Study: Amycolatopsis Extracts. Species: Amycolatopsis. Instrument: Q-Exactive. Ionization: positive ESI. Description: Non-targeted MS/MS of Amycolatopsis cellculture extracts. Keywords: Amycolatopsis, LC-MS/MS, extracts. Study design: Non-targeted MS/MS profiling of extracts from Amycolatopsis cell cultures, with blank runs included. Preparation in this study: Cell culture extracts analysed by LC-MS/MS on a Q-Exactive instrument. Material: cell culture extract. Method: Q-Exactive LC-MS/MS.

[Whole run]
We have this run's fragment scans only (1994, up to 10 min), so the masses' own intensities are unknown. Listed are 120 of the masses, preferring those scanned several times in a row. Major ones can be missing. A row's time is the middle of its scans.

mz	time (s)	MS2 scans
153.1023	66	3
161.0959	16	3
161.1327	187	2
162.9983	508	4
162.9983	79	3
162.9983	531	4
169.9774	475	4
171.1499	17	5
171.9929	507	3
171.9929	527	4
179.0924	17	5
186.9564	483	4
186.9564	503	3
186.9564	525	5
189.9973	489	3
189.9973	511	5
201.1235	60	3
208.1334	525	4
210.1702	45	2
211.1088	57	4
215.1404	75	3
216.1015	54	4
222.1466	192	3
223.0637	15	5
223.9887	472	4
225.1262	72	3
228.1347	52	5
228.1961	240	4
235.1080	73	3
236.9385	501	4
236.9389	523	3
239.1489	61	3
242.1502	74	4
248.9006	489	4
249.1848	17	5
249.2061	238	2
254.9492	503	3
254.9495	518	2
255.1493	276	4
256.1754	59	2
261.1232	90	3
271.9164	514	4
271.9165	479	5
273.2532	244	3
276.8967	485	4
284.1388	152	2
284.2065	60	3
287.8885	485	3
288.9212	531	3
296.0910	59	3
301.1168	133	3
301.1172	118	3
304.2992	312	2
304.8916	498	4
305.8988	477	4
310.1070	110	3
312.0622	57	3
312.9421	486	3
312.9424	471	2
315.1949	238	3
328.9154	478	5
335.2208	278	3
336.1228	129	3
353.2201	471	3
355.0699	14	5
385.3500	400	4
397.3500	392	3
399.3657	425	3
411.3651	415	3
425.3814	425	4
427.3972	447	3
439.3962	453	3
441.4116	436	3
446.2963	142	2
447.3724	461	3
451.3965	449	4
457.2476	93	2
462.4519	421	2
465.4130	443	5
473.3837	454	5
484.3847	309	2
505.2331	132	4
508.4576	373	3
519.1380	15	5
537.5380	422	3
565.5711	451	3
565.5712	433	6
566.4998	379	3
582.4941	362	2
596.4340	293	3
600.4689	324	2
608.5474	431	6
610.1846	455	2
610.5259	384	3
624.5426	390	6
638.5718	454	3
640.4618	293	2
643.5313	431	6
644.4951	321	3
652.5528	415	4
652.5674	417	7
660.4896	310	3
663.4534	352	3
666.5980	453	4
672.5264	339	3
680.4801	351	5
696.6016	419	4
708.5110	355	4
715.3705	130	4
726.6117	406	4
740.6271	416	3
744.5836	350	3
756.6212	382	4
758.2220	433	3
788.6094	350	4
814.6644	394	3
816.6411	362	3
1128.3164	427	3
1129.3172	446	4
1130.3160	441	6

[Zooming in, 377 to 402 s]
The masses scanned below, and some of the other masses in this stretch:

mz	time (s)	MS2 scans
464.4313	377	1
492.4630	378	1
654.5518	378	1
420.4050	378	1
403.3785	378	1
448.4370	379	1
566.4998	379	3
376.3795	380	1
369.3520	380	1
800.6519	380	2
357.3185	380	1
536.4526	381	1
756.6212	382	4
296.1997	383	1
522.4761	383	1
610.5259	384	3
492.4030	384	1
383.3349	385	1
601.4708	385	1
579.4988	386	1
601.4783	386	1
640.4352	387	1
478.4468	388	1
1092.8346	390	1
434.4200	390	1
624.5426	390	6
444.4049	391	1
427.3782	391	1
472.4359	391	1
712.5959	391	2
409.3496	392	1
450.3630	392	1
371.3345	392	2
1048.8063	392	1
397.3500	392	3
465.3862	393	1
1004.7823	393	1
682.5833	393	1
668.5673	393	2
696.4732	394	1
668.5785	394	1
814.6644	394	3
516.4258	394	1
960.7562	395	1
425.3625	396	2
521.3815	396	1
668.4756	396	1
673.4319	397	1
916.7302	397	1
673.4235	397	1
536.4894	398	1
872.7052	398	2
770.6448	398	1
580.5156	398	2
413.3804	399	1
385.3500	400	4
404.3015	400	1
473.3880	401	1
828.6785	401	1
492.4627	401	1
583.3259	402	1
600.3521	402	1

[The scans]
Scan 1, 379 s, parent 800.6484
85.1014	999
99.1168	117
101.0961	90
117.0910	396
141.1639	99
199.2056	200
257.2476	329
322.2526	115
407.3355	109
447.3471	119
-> C42H90NO12+; most likely C42H86O12 as [M+NH4]+. No structure assigned. A better scan would help confirm this.
Annotated peaks:
- m/z 85.1014 C6H13+
- m/z 99.1168 C7H15+
- m/z 101.0961 C6H13O+
- m/z 117.0910 C6H13O2+
- m/z 141.1639 C10H21+
- m/z 199.2056 C13H27O+
- m/z 257.2476 C16H33O2+
- m/z 322.2526 C23H32N+
- m/z 407.3355 C22H47O6+
Ranked candidates for C42H86O12 [M+NH4]+:
- 0.18 CCCCCCCCCCCCCCOCC(C)OCC(C)OCC(C)OCC(C)OCC(C)OCC(C)OCCOCCOCCOCCOCCO
- 0.82 none of these

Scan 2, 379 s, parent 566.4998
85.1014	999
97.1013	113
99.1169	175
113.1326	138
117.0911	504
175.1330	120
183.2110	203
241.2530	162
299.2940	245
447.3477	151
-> C31H68NO7+; most likely C31H64O7 as [M+NH4]+. No structure assigned.
Annotated peaks:
- m/z 85.1014 C6H13+
- m/z 97.1013 C7H13+
- m/z 99.1169 C7H15+
- m/z 113.1326 C8H17+
- m/z 117.0911 C6H13O2+
- m/z 175.1330 C9H19O3+
- m/z 183.2110 C13H27+
- m/z 241.2530 C16H33O+
- m/z 299.2940 C19H39O2+

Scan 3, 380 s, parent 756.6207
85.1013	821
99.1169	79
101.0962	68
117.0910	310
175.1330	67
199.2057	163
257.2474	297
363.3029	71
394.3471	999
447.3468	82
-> Ion formula probably C40H86NO11+. This spectrum alone may not be enough to confirm it.
Annotated peaks:
- m/z 85.1013 C6H13+
- m/z 99.1169 C7H15+
- m/z 101.0962 C6H13O+
- m/z 117.0910 C6H13O2+
- m/z 175.1330 C9H19O3+
- m/z 199.2057 C13H27O+
- m/z 257.2474 C16H33O2+
- m/z 363.3029 C27H39+
- m/z 394.3471 C28H44N+

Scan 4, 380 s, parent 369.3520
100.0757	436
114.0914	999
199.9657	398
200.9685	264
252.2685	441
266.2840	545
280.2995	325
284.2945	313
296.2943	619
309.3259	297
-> Formula: undetermined. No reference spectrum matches.

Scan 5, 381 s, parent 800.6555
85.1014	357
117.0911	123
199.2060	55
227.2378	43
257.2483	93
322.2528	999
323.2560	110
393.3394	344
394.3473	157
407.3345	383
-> Ion formula probably C46H91NO7P+.
Annotated peaks:
- m/z 85.1014 C6H13+
- m/z 117.0911 C6H13O2+
- m/z 199.2060 C13H27O+
- m/z 227.2378 C15H31O+
- m/z 257.2483 C16H33O2+
- m/z 322.2528 C23H32N+
- m/z 393.3394 C28H43N+•
- m/z 394.3473 C28H44N+

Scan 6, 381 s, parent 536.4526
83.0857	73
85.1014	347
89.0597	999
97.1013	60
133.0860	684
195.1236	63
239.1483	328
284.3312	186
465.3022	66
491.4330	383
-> C29H62NO7+; most likely C29H58O7 as [M+NH4]+. No structure assigned.
Annotated peaks:
- m/z 83.0857 C6H11+
- m/z 85.1014 C6H13+
- m/z 97.1013 C7H13+
- m/z 195.1236 C8H19O5+
- m/z 239.1483 C10H23O6+
- m/z 284.3312 C19H42N+
- m/z 491.4330 C28H59O6+ loss of CH3NO

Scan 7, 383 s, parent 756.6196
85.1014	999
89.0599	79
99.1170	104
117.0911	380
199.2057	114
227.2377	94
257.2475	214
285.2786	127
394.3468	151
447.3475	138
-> Low-mass fragments fit 99.1170 C7H15+, 89.0599 C4H9O2+, 85.1014 C6H13+. Formula: undetermined. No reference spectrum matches.

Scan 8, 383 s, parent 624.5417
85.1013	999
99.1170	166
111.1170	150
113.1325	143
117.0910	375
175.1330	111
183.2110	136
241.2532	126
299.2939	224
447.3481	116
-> C34H74NO8+; most likely C34H70O8 as [M+NH4]+. No structure assigned.
Annotated peaks:
- m/z 85.1013 C6H13+
- m/z 99.1170 C7H15+
- m/z 111.1170 C8H15+
- m/z 113.1325 C8H17+
- m/z 117.0910 C6H13O2+
- m/z 175.1330 C9H19O3+
- m/z 183.2110 C13H27+
- m/z 241.2532 C16H33O+
- m/z 299.2939 C19H39O2+
Ranked candidates for C34H70O8 [M+NH4]+:
- 0.21 CCCCCCCCCCCCCOCC(C)OCC(C)OCC(C)OCC(C)OCC(C)OCC(C)OCC(C)O (in silico)
- 0.79 none of these

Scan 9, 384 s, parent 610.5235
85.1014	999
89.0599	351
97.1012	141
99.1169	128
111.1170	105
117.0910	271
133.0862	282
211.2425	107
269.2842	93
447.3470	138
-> C33H72NO8+; most likely C33H68O8 as [M+NH4]+. No structure assigned. Class: Organooxygen compounds. A better scan would help confirm this.
Annotated peaks:
- m/z 85.1014 C6H13+
- m/z 97.1012 C7H13+
- m/z 99.1169 C7H15+
- m/z 111.1170 C8H15+
- m/z 117.0910 C6H13O2+
- m/z 211.2425 C15H31+
- m/z 269.2842 C18H37O+
Ranked candidates for C33H68O8 [M+NH4]+:
- 0.16 CCCCCCCCCCCCOCC(C)OCC(C)OCC(C)OCC(C)OCC(C)OCC(C)OCC(C)O (in silico)
- 0.84 none of these

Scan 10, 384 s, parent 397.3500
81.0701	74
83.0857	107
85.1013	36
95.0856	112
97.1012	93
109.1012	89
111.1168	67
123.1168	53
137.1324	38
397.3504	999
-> Low-mass fragments fit 137.1324 C10H17+, 123.1168 C9H15+, 111.1168 C8H15+, 109.1012 C8H13+, 97.1012 C7H13+, 95.0856 C7H11+, 85.1013 C6H13+, 83.0857 C6H11+, 81.0701 C6H9+. Formula candidates: C25H49OS+ 0.34. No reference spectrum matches.

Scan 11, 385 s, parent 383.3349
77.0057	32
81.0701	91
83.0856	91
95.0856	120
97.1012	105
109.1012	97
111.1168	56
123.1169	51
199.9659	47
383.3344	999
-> Low-mass fragments fit 123.1169 C9H15+, 111.1168 C8H15+, 109.1012 C8H13+, 97.1012 C7H13+, 95.0856 C7H11+, 83.0856 C6H11+, 81.0701 C6H9+. Formula candidates: C24H47OS+ 0.42. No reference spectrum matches.

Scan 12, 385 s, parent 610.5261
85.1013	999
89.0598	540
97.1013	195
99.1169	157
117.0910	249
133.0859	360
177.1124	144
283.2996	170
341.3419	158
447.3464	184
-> C33H72NO8+; most likely C33H68O8 as [M+NH4]+. No structure assigned. A better scan would help confirm this.
Annotated peaks:
- m/z 85.1013 C6H13+
- m/z 97.1013 C7H13+
- m/z 99.1169 C7H15+
- m/z 117.0910 C6H13O2+
- m/z 283.2996 C19H39O+
Ranked candidates for C33H68O8 [M+NH4]+:
- 0.16 CCCCCCCCCCCCOCC(C)OCC(C)OCC(C)OCC(C)OCC(C)OCC(C)OCC(C)O (in silico)
- 0.84 none of these

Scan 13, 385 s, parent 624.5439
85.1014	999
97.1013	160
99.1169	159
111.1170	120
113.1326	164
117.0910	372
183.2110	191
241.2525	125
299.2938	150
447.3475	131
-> C34H74NO8+; most likely C34H70O8 as [M+NH4]+. No structure assigned. Class: Organooxygen compounds.
Annotated peaks:
- m/z 85.1014 C6H13+
- m/z 97.1013 C7H13+
- m/z 99.1169 C7H15+
- m/z 111.1170 C8H15+
- m/z 113.1326 C8H17+
- m/z 117.0910 C6H13O2+
- m/z 183.2110 C13H27+
- m/z 241.2525 C16H33O+
- m/z 299.2938 C19H39O2+
Ranked candidates for C34H70O8 [M+NH4]+:
- 0.21 CCCCCCCCCCCCCOCC(C)OCC(C)OCC(C)OCC(C)OCC(C)OCC(C)OCC(C)O (in silico)
- 0.79 none of these

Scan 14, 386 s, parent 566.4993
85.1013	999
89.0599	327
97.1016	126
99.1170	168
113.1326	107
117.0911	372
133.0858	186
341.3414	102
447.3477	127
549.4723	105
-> C31H68NO7+; most likely C31H64O7 as [M+NH4]+. No structure assigned.
Annotated peaks:
- m/z 85.1013 C6H13+
- m/z 97.1016 C7H13+
- m/z 99.1170 C7H15+
- m/z 113.1326 C8H17+
- m/z 117.0911 C6H13O2+
- m/z 549.4723 C31H65O7+ loss of NH3

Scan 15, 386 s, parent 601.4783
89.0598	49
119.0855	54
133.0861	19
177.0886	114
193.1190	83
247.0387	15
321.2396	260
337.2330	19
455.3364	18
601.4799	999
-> Low-mass fragments fit 119.0855 C9H11+, 89.0598 C4H9O2+. Formula: undetermined. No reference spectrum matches.

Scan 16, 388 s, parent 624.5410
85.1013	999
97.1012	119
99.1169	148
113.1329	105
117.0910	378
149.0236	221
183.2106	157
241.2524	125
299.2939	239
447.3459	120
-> C34H74NO8+; most likely C34H70O8 as [M+NH4]+. No structure assigned. Class: Organooxygen compounds.
Annotated peaks:
- m/z 85.1013 C6H13+
- m/z 97.1012 C7H13+
- m/z 99.1169 C7H15+
- m/z 113.1329 C8H17+
- m/z 117.0910 C6H13O2+
- m/z 183.2106 C13H27+
- m/z 241.2524 C16H33O+
- m/z 299.2939 C19H39O2+
Ranked candidates for C34H70O8 [M+NH4]+:
- 0.21 CCCCCCCCCCCCCOCC(C)OCC(C)OCC(C)OCC(C)OCC(C)OCC(C)OCC(C)O (in silico)
- 0.79 none of these

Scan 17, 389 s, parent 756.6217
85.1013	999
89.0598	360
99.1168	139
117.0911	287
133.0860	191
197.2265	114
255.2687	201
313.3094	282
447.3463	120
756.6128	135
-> Low-mass fragments fit 99.1168 C7H15+, 89.0598 C4H9O2+, 85.1013 C6H13+. Formula: undetermined. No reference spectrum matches.

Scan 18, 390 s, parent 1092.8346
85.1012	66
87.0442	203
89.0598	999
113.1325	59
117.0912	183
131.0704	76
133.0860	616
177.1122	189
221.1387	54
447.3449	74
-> Ion formula probably C67H115NO8P+.
Annotated peaks:
- m/z 85.1012 C6H13+
- m/z 87.0442 C4H7O2+
- m/z 113.1325 C8H17+
- m/z 117.0912 C6H13O2+
- m/z 131.0704 C6H11O3+
- m/z 447.3449 C28H47O4+

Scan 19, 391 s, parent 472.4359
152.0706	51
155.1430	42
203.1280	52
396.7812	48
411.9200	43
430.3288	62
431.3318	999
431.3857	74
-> Ion formula C28H58NO4+; adduct and structure open. A better scan would help confirm this. Much of the strong signal is not assigned to this ion.

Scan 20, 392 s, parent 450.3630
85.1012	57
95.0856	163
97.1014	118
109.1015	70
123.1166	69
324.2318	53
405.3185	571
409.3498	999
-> Low-mass fragments fit 123.1166 C9H15+, 109.1015 C8H13+, 97.1014 C7H13+, 95.0856 C7H11+, 85.1012 C6H13+. Formula: undetermined. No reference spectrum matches.

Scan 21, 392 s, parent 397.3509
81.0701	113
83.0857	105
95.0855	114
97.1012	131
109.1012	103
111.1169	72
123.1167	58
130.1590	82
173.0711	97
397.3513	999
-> Low-mass fragments fit 130.1590 C8H20N+, 123.1167 C9H15+, 111.1169 C8H15+, 109.1012 C8H13+, 97.1012 C7H13+, 95.0855 C7H11+, 83.0857 C6H11+, 81.0701 C6H9+. Formula: undetermined. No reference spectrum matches.

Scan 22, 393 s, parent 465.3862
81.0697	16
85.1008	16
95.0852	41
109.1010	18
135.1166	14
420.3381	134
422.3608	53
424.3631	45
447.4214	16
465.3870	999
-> Low-mass fragments fit 135.1166 C10H15+, 109.1010 C8H13+, 95.0852 C7H11+, 85.1008 C6H13+, 81.0697 C6H9+. Formula: undetermined. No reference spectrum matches.

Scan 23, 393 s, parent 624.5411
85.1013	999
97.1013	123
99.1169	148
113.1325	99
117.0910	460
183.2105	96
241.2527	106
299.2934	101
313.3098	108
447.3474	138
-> C34H74NO8+; most likely C34H70O8 as [M+NH4]+. No structure assigned. Class: Organooxygen compounds.
Annotated peaks:
- m/z 85.1013 C6H13+
- m/z 97.1013 C7H13+
- m/z 99.1169 C7H15+
- m/z 113.1325 C8H17+
- m/z 117.0910 C6H13O2+
- m/z 183.2105 C13H27+
- m/z 241.2527 C16H33O+
- m/z 299.2934 C19H39O2+
- m/z 313.3098 C20H41O2+
Ranked candidates for C34H70O8 [M+NH4]+:
- 0.21 CCCCCCCCCCCCCOCC(C)OCC(C)OCC(C)OCC(C)OCC(C)OCC(C)OCC(C)O (in silico)
- 0.79 none of these

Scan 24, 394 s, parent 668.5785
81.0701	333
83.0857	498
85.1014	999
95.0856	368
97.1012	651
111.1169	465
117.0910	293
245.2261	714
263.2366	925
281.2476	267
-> Low-mass fragments fit 111.1169 C8H15+, 97.1012 C7H13+, 95.0856 C7H11+, 85.1014 C6H13+, 83.0857 C6H11+, 81.0701 C6H9+. Formula: undetermined. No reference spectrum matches.

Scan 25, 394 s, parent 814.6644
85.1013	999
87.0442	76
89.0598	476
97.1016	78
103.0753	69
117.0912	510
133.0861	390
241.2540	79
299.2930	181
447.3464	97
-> Low-mass fragments fit 97.1016 C7H13+, 89.0598 C4H9O2+, 87.0442 C4H7O2+, 85.1013 C6H13+. Formula: undetermined. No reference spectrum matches.

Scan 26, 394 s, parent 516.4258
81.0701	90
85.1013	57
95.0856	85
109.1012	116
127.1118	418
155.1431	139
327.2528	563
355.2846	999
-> C29H58NO6+; most likely C29H54O6 as [M+NH4]+. No structure assigned.
Annotated peaks:
- m/z 81.0701 C6H9+
- m/z 85.1013 C6H13+
- m/z 95.0856 C7H11+
- m/z 109.1012 C8H13+
- m/z 127.1118 C8H15O+
- m/z 155.1431 C10H19O+
- m/z 327.2528 C19H35O4+
- m/z 355.2846 C21H39O4+

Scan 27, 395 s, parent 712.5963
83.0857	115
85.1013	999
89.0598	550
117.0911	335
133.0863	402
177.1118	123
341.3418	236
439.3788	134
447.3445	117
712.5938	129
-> Ion formula probably C38H82NO10+.
Annotated peaks:
- m/z 83.0857 C6H11+
- m/z 85.1013 C6H13+
- m/z 117.0911 C6H13O2+
- m/z 341.3418 C22H45O2+
- m/z 712.5938 C38H82NO10+ precursor

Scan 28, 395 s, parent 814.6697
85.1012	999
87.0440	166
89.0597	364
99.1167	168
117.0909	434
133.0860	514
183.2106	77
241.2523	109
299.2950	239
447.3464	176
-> Low-mass fragments fit 99.1167 C7H15+, 89.0597 C4H9O2+, 87.0440 C4H7O2+, 85.1012 C6H13+. Formula: undetermined. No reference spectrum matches.

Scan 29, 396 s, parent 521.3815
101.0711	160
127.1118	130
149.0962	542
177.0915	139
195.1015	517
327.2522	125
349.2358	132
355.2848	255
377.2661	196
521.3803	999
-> Appears at about the same time as scan 26, and together they fit one molecule, C29H54O6, as [M+NH4]+ there and [M+Na]+ here. That would make the ion C29H54NaO6+.
Annotated peaks:
- m/z 127.1118 C8H15O+
- m/z 149.0962 C10H13O+
- m/z 177.0915 C11H13O2+
- m/z 195.1015 C11H15O3+
- m/z 349.2358 C19H34NaO4+
- m/z 355.2848 C21H39O4+
- m/z 377.2661 C21H38NaO4+
- m/z 521.3803 C29H54NaO6+ precursor

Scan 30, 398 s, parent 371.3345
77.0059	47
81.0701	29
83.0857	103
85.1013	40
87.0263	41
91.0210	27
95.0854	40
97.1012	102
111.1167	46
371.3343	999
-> Ion formula probably C23H47OS+.
Annotated peaks:
- m/z 77.0059 C2H5OS+
- m/z 81.0701 C6H9+
- m/z 83.0857 C6H11+
- m/z 85.1013 C6H13+
- m/z 87.0263 C4H7S+
- m/z 91.0210 C3H7OS+
- m/z 95.0854 C7H11+
- m/z 97.1012 C7H13+
- m/z 111.1167 C8H15+
- m/z 371.3343 C23H47OS+ precursor

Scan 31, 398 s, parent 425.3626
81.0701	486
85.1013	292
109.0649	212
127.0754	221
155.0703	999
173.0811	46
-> Likely DINCH, CC(C)CCCCCCOC(=O)C1CCCCC1C(=O)OCCCCCCC(C)C (C26H48O4, [M+H]+).
Annotated peaks:
- m/z 81.0701 C6H9+
- m/z 85.1013 C6H13+ (*CCCC(C)C)
- m/z 109.0649 C7H9O+
- m/z 127.0754 C7H11O2+
- m/z 155.0703 C8H11O3+
- m/z 173.0811 C8H13O4+
Ranked candidates for C26H48O4 [M+H]+:
- 0.82 DINCH, CC(C)CCCCCCOC(=O)C1CCCCC1C(=O)OCCCCCCC(C)C
- 0.04 dinonyl cyclohexane-1,2-dicarboxylate, CCCCCCCCCOC(=O)C1CCCCC1C(=O)OCCCCCCCCC
- 0.14 none of these

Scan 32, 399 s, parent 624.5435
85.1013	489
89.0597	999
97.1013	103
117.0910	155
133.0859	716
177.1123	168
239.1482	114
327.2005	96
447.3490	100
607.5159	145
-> Ion formula probably C34H74NO8+.
Annotated peaks:
- m/z 85.1013 C6H13+
- m/z 97.1013 C7H13+
- m/z 117.0910 C6H13O2+
- m/z 239.1482 C10H23O6+
- m/z 327.2005 C14H31O8+
- m/z 607.5159 C34H71O8+ loss of NH3
Ranked candidates for C34H70O8 [M+NH4]+:
- 0.30 CCCCCCCCCCOCCOCCOCCOCCOCCOCCOCCOCCCCCCCCCC
- 0.06 CC(C)CCCC(C)CCCC(C)CCCC(C)CCOCCOCCOCCOCCOCCOCCOCCO
- 0.06 CCCCCCCCCCCCCCCCCCCCOCCOCCOCCOCCOCCOCCOCCO (in silico)
- 0.58 none of these

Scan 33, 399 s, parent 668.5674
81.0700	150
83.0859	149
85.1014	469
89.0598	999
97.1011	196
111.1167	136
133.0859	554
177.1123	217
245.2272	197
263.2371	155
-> C36H78NO9+; most likely C36H74O9 as [M+NH4]+. No structure assigned.
Annotated peaks:
- m/z 81.0700 C6H9+
- m/z 83.0859 C6H11+
- m/z 85.1014 C6H13+
- m/z 97.1011 C7H13+
- m/z 111.1167 C8H15+
- m/z 245.2272 C18H29+
- m/z 263.2371 C18H31O+
Ranked candidates for C36H74O9 [M+NH4]+:
- 0.20 CCCCCCCCCCOCCOCCOCCOCCOCCOCCOCCOCCOCCCCCCCCCC
- 0.11 CCCCCCCCCCCCOCCOCCOCCOCCOCCOCCOCCOCCOCCCCCCCC
- 0.04 CCCCCCCCCCCCCCCOCCOCCOCCOCCOCCOCCOCCOCCOCCCCC
- 0.65 none of these

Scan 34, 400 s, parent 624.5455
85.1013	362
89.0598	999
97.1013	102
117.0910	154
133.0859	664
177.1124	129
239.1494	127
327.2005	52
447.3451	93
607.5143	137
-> C34H74NO8+; most likely C34H70O8 as [M+NH4]+. No structure assigned.
Annotated peaks:
- m/z 85.1013 C6H13+
- m/z 97.1013 C7H13+
- m/z 117.0910 C6H13O2+
- m/z 239.1494 C10H23O6+
- m/z 327.2005 C14H31O8+
- m/z 607.5143 C34H71O8+ loss of NH3
Ranked candidates for C34H70O8 [M+NH4]+:
- 0.16 CCCCCCCCCCCCCCCCCCCCOCCOCCOCCOCCOCCOCCOCCO (in silico)
- 0.06 CC(C)CCCC(C)CCCC(C)CCCC(C)CCOCCOCCOCCOCCOCCOCCOCCO
- 0.78 none of these

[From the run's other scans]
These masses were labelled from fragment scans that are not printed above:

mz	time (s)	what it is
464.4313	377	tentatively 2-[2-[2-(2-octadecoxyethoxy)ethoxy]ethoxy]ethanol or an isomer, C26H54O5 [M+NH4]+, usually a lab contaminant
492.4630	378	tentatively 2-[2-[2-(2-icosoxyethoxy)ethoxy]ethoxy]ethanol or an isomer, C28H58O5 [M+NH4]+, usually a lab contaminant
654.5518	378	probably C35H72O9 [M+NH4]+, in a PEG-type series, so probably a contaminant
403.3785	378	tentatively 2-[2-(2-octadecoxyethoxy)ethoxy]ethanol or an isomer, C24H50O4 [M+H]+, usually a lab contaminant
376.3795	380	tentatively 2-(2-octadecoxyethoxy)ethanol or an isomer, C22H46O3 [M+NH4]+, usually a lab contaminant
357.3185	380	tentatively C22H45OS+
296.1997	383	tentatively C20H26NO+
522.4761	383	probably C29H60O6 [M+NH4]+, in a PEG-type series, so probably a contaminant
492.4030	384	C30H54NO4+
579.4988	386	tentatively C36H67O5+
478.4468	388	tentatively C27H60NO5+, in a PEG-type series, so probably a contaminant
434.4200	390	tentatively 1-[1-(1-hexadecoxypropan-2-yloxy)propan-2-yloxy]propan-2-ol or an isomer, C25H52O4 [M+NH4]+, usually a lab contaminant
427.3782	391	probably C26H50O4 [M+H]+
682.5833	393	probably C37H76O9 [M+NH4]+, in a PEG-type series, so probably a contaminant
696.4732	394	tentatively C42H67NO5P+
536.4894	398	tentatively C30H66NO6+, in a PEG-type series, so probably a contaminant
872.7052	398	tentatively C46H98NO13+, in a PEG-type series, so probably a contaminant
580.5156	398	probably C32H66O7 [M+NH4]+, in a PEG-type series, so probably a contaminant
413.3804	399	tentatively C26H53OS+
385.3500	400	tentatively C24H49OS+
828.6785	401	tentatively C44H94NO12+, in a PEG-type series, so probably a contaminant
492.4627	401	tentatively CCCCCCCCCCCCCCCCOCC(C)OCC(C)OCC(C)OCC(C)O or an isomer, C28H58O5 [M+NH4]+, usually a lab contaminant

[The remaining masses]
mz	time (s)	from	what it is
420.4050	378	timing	probably [M+NH4]+ of the molecule that gives 403.3785 (tentatively 2-[2-(2-octadecoxyethoxy)ethoxy]ethanol or an isomer), usually a lab contaminant
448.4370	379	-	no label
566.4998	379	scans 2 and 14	probably C31H64O7 [M+NH4]+, in a PEG-type series, so probably a contaminant
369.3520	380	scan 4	no label
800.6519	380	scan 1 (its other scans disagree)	probably C42H86O12 [M+NH4]+, in a PEG-type series, so probably a contaminant
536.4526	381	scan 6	probably C29H58O7 [M+NH4]+
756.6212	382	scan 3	tentatively C40H86NO11+, in a PEG-type series, so probably a contaminant
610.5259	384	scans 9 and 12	probably C33H68O8 [M+NH4]+, in a PEG-type series, so probably a contaminant
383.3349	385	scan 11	no label
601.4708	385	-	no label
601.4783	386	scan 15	no label
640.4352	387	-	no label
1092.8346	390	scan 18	tentatively C67H115NO8P+, in a PEG-type series, so probably a contaminant
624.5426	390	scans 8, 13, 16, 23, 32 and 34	probably C34H70O8 [M+NH4]+, in a PEG-type series, so probably a contaminant
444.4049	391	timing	probably [M+NH4]+ of the molecule that gives 427.3782 (C26H50O4)
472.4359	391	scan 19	probably C28H58NO4+ (the spectrum may be mixed)
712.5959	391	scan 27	tentatively C38H82NO10+, in a PEG-type series, so probably a contaminant
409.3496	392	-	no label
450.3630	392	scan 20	no label
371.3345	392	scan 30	tentatively C23H47OS+
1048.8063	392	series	probably a PEG-type polymer or detergent, one of a series 44.026 Da apart in neutral mass
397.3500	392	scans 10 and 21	no label
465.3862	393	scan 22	no label
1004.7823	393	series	probably a PEG-type polymer or detergent, one of a series 44.026 Da apart in neutral mass
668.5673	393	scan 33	probably C36H74O9 [M+NH4]+, in a PEG-type series, so probably a contaminant
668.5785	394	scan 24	no label
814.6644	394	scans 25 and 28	no label
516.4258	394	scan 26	probably C29H54O6 [M+NH4]+
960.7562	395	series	probably a PEG-type polymer or detergent, one of a series 44.026 Da apart in neutral mass
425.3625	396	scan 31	likely DINCH, C26H48O4 [M+H]+, usually a lab contaminant
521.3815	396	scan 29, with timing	probably [M+Na]+ of the molecule that gives 516.4258 (C29H54O6)
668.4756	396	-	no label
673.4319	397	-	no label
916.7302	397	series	probably a PEG-type polymer or detergent, one of a series 44.026 Da apart in neutral mass
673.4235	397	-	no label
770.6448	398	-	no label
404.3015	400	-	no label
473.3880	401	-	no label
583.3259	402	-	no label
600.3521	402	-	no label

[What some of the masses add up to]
- At 378 s, 2 masses probably come from one molecule, tentatively 2-[2-(2-octadecoxyethoxy)ethoxy]ethanol or an isomer (C24H50O4), usually a lab contaminant: 403.3785 [M+H]+ and 420.4050 [M+NH4]+.
- At 391 s, 2 masses probably come from one molecule, C26H50O4: 427.3782 [M+H]+ and 444.4049 [M+NH4]+.
- At 394 s, 2 masses probably come from one molecule, C29H54O6: 516.4258 [M+NH4]+ and 521.3815 [M+Na]+.